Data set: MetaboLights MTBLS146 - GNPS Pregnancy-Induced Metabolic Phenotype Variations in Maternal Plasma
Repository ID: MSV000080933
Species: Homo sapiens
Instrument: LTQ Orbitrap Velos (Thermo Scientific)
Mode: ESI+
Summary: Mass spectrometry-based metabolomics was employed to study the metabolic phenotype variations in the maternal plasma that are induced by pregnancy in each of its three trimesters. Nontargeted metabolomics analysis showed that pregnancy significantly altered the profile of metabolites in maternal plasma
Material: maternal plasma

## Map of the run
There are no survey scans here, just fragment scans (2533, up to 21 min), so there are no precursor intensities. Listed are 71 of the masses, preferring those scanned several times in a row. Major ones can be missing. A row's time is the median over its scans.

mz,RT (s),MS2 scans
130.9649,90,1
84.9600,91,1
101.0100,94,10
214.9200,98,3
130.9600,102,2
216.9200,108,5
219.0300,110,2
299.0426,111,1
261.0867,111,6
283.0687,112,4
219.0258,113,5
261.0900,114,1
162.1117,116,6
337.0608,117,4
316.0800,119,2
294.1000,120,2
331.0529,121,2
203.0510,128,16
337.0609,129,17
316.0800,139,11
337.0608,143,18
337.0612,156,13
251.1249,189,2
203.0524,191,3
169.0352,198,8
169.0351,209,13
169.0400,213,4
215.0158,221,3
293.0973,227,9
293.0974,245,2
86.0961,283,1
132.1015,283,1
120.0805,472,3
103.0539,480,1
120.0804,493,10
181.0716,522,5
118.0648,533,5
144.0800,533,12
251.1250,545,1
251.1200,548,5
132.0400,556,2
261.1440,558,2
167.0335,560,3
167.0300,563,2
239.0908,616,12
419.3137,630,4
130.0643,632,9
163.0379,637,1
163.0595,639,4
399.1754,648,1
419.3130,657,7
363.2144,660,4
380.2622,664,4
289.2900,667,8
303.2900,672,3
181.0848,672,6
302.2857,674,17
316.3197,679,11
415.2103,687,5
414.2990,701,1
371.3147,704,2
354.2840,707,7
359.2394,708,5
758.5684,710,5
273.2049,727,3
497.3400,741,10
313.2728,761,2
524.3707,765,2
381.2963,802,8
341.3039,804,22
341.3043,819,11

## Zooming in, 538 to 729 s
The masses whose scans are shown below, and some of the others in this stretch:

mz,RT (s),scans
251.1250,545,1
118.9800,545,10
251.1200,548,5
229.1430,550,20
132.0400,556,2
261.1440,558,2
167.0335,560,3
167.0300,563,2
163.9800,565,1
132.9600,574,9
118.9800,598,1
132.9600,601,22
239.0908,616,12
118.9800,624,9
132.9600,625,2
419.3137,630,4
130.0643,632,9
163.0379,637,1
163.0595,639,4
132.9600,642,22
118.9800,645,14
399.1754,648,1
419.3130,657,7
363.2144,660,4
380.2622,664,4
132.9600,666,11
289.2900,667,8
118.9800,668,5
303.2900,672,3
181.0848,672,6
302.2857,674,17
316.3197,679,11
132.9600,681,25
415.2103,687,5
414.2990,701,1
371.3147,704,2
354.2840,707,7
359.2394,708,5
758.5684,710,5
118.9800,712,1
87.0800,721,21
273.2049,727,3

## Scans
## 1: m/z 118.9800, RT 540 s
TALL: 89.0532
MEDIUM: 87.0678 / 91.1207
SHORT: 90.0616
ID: Likely inorganic or metal-containing ion. A better scan would help confirm this. (p = 0.78)

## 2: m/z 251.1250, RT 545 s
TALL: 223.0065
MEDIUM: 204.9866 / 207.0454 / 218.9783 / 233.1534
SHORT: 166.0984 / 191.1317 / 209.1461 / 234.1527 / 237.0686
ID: Tentative composition C12H20NaO4+. Another ion of the same compound would help confirm this. Some main peaks are unassigned, so the spectrum may be mixed.

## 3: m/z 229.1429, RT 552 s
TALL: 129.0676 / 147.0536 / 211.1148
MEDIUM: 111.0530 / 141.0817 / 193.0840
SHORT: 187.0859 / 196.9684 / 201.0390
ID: Ion formula C12H21O4+; adduct and structure open. A better scan would help confirm this. Some main peaks are unassigned, so the spectrum may be mixed.

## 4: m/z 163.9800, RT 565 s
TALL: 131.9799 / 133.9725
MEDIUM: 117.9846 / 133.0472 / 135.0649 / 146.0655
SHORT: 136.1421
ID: Likely inorganic or metal-containing ion. A better scan would help confirm this. (p = 0.78)

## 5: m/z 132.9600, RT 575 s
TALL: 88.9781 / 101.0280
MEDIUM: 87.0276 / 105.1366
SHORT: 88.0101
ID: Likely inorganic or metal-containing ion. A better scan would help confirm this. (p = 0.78)

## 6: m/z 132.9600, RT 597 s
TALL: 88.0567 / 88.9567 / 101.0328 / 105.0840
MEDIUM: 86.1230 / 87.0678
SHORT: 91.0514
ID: Likely inorganic or metal-containing ion. A better scan would help confirm this. (p = 0.78)

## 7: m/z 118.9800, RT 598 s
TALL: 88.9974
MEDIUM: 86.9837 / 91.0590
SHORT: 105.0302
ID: Likely inorganic or metal-containing ion. A better scan would help confirm this. (p = 0.78)

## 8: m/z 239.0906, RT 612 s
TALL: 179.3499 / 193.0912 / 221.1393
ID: Ion formula C12H15O5+; adduct and structure open. A better scan would help confirm this. Some main peaks are unassigned, so the spectrum may be mixed.

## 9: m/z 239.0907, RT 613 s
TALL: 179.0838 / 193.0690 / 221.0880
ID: Tentative composition C12H15O5+. A better scan would help confirm this. Some main peaks are unassigned, so the spectrum may be mixed.

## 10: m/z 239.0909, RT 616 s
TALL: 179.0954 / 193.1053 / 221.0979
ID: Tentative composition C12H15O5+. A better scan would help confirm this. Some main peaks are unassigned, so the spectrum may be mixed.

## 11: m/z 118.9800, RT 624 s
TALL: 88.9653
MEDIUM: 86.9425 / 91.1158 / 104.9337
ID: Likely inorganic or metal-containing ion. A better scan would help confirm this. (p = 0.78)

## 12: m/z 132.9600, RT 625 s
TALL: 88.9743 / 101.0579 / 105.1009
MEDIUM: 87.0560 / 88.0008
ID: Likely inorganic or metal-containing ion. A better scan would help confirm this. (p = 0.78)

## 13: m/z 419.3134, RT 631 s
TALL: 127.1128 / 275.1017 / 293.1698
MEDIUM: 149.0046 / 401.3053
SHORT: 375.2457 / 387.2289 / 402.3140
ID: Tentative composition C26H43O4+. A better scan would help confirm this. Some main peaks are unassigned, so the spectrum may be mixed.

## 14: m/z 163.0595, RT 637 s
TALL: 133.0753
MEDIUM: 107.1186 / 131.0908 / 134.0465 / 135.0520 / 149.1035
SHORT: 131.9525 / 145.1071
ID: Tentative composition C6H11O5+. A better scan would help confirm this. Some main peaks are unassigned, so the spectrum may be mixed.

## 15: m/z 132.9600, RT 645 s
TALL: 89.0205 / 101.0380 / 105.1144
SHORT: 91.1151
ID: Likely inorganic or metal-containing ion. A better scan would help confirm this. (p = 0.78)

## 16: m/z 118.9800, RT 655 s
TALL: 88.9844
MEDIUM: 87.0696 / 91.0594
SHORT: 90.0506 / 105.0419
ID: Likely inorganic or metal-containing ion. A better scan would help confirm this. (p = 0.78)

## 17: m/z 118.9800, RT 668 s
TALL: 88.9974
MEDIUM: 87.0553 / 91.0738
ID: Likely inorganic or metal-containing ion. A better scan would help confirm this. (p = 0.78)

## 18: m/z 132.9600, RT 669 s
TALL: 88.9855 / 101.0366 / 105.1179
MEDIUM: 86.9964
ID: Likely inorganic or metal-containing ion. A better scan would help confirm this. (p = 0.78)

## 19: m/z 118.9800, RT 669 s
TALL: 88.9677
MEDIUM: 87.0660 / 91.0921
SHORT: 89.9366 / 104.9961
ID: Likely inorganic or metal-containing ion. A better scan would help confirm this. (p = 0.78)

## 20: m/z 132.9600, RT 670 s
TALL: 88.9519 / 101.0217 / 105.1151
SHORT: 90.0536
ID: Likely inorganic or metal-containing ion. A better scan would help confirm this. (p = 0.78)

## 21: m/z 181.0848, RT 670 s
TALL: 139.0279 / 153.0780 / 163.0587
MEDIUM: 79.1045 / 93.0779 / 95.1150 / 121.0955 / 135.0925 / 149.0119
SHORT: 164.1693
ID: Tentative composition C10H13O3+. A better scan would help confirm this. Some main peaks are unassigned, so the spectrum may be mixed.

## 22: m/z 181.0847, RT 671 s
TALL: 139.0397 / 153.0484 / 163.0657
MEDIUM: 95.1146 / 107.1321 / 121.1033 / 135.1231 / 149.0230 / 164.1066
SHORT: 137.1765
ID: Tentative composition C10H13O3+. A better scan would help confirm this. Some main peaks are unassigned, so the spectrum may be mixed.

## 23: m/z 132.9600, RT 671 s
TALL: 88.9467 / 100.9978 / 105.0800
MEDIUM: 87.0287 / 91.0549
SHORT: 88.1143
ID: Likely inorganic or metal-containing ion. A better scan would help confirm this. (p = 0.78)

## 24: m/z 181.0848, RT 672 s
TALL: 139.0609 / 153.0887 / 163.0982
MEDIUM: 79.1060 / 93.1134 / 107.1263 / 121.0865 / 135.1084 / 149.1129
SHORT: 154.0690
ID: Tentative composition C10H13O3+. A better scan would help confirm this. Some main peaks are unassigned, so the spectrum may be mixed.

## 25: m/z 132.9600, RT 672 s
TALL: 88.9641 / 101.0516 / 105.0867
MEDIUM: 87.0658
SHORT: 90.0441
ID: Likely inorganic or metal-containing ion. A better scan would help confirm this. (p = 0.78)

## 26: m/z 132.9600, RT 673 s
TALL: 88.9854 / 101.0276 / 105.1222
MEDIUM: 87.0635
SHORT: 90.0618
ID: Likely inorganic or metal-containing ion. A better scan would help confirm this. (p = 0.78)

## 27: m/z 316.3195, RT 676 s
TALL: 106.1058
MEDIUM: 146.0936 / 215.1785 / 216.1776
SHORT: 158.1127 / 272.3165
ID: Tentative composition C19H42NO2+. A better scan would help confirm this. Some main peaks are unassigned, so the spectrum may be mixed.

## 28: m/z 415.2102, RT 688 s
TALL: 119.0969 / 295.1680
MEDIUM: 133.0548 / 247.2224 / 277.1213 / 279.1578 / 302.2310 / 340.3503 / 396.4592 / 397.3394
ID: Tentative composition C24H31O6+. A better scan would help confirm this. Some main peaks are unassigned, so the spectrum may be mixed.

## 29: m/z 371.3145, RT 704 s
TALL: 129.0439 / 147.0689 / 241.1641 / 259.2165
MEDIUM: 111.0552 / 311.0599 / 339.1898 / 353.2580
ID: Tentative composition C22H43O4+. A better scan would help confirm this. Some main peaks are unassigned, so the spectrum may be mixed.

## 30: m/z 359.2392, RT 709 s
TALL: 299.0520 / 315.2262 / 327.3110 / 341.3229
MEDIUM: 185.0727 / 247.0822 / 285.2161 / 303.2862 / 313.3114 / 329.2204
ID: Likely siloxane background ion. A better scan would help confirm this. (p = 0.93)

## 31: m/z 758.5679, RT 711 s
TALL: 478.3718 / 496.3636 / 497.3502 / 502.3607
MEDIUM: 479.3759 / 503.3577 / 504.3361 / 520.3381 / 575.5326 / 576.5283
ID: Tentative composition C42H81NO8P+. A better scan would help confirm this.

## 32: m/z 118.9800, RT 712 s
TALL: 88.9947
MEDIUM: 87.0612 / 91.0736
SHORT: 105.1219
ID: Likely inorganic or metal-containing ion. A better scan would help confirm this. (p = 0.78)

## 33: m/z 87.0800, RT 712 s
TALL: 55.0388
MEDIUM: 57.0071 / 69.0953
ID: Tentative composition C5H11O+. A better scan would help confirm this. Some main peaks are unassigned, so the spectrum may be mixed.

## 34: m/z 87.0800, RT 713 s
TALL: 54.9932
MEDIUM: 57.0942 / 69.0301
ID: Ion formula C5H11O+; adduct and structure open. A better scan would help confirm this. Some main peaks are unassigned, so the spectrum may be mixed.

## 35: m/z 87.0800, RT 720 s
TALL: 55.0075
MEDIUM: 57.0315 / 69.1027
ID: Tentative composition C5H11O+. A better scan would help confirm this. Some main peaks are unassigned, so the spectrum may be mixed.

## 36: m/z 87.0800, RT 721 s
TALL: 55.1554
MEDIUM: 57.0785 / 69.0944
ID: Ion formula C5H11O+; adduct and structure open. A better scan would help confirm this. Some main peaks are unassigned, so the spectrum may be mixed.

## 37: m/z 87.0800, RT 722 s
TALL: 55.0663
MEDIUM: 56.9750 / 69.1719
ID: Ion formula C5H11O+; adduct and structure open. A better scan would help confirm this. Some main peaks are unassigned, so the spectrum may be mixed.

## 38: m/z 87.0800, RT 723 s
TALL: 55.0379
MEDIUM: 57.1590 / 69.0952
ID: Ion formula C5H11O+; adduct and structure open. A better scan would help confirm this. Some main peaks are unassigned, so the spectrum may be mixed.

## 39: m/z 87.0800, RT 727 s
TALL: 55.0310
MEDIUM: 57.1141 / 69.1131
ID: Tentative composition C5H11O+. A better scan would help confirm this. Some main peaks are unassigned, so the spectrum may be mixed.

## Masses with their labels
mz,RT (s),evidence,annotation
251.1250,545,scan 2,tentatively C12H20NaO4+ (the spectrum may be mixed)
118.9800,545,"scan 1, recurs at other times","probably an inorganic or metal-containing ion (perhaps background, or a peak's tail)"
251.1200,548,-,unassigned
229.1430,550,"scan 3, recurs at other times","probably C12H21O4+ (the spectrum may be mixed) (perhaps background, or a peak's tail)"
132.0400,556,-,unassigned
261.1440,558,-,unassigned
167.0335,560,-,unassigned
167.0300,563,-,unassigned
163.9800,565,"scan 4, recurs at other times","probably an inorganic or metal-containing ion (perhaps background, or a peak's tail)"
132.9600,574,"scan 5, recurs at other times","probably an inorganic or metal-containing ion (perhaps background, or a peak's tail)"
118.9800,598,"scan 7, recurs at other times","probably an inorganic or metal-containing ion (perhaps background, or a peak's tail)"
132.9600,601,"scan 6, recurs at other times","probably an inorganic or metal-containing ion (perhaps background, or a peak's tail)"
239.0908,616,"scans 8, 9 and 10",probably C12H15O5+ (the spectrum may be mixed)
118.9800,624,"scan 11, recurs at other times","probably an inorganic or metal-containing ion (perhaps background, or a peak's tail)"
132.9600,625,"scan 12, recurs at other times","probably an inorganic or metal-containing ion (perhaps background, or a peak's tail)"
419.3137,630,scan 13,tentatively C26H43O4+ (the spectrum may be mixed)
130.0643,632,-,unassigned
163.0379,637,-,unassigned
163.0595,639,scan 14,tentatively C6H11O5+ (the spectrum may be mixed)
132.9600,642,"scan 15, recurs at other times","probably an inorganic or metal-containing ion (perhaps background, or a peak's tail)"
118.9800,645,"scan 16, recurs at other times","probably an inorganic or metal-containing ion (perhaps background, or a peak's tail)"
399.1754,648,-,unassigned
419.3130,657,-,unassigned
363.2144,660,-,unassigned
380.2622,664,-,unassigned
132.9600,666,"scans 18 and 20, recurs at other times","probably an inorganic or metal-containing ion (perhaps background, or a peak's tail)"
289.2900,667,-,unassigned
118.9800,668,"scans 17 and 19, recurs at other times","probably an inorganic or metal-containing ion (perhaps background, or a peak's tail)"
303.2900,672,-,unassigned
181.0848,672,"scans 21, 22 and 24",tentatively C10H13O3+ (the spectrum may be mixed)
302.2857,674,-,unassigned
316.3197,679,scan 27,tentatively C19H42NO2+ (the spectrum may be mixed)
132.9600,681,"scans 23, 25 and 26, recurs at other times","probably an inorganic or metal-containing ion (perhaps background, or a peak's tail)"
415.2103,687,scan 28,tentatively C24H31O6+ (the spectrum may be mixed)
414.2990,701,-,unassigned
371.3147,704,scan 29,tentatively C22H43O4+ (the spectrum may be mixed)
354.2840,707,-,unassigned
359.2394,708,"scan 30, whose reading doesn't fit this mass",unassigned
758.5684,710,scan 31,tentatively C42H81NO8P+
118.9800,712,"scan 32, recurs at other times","probably an inorganic or metal-containing ion (perhaps background, or a peak's tail)"
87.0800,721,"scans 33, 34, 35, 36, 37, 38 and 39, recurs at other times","tentatively C5H11O+ (the spectrum may be mixed) (perhaps background, or a peak's tail)"
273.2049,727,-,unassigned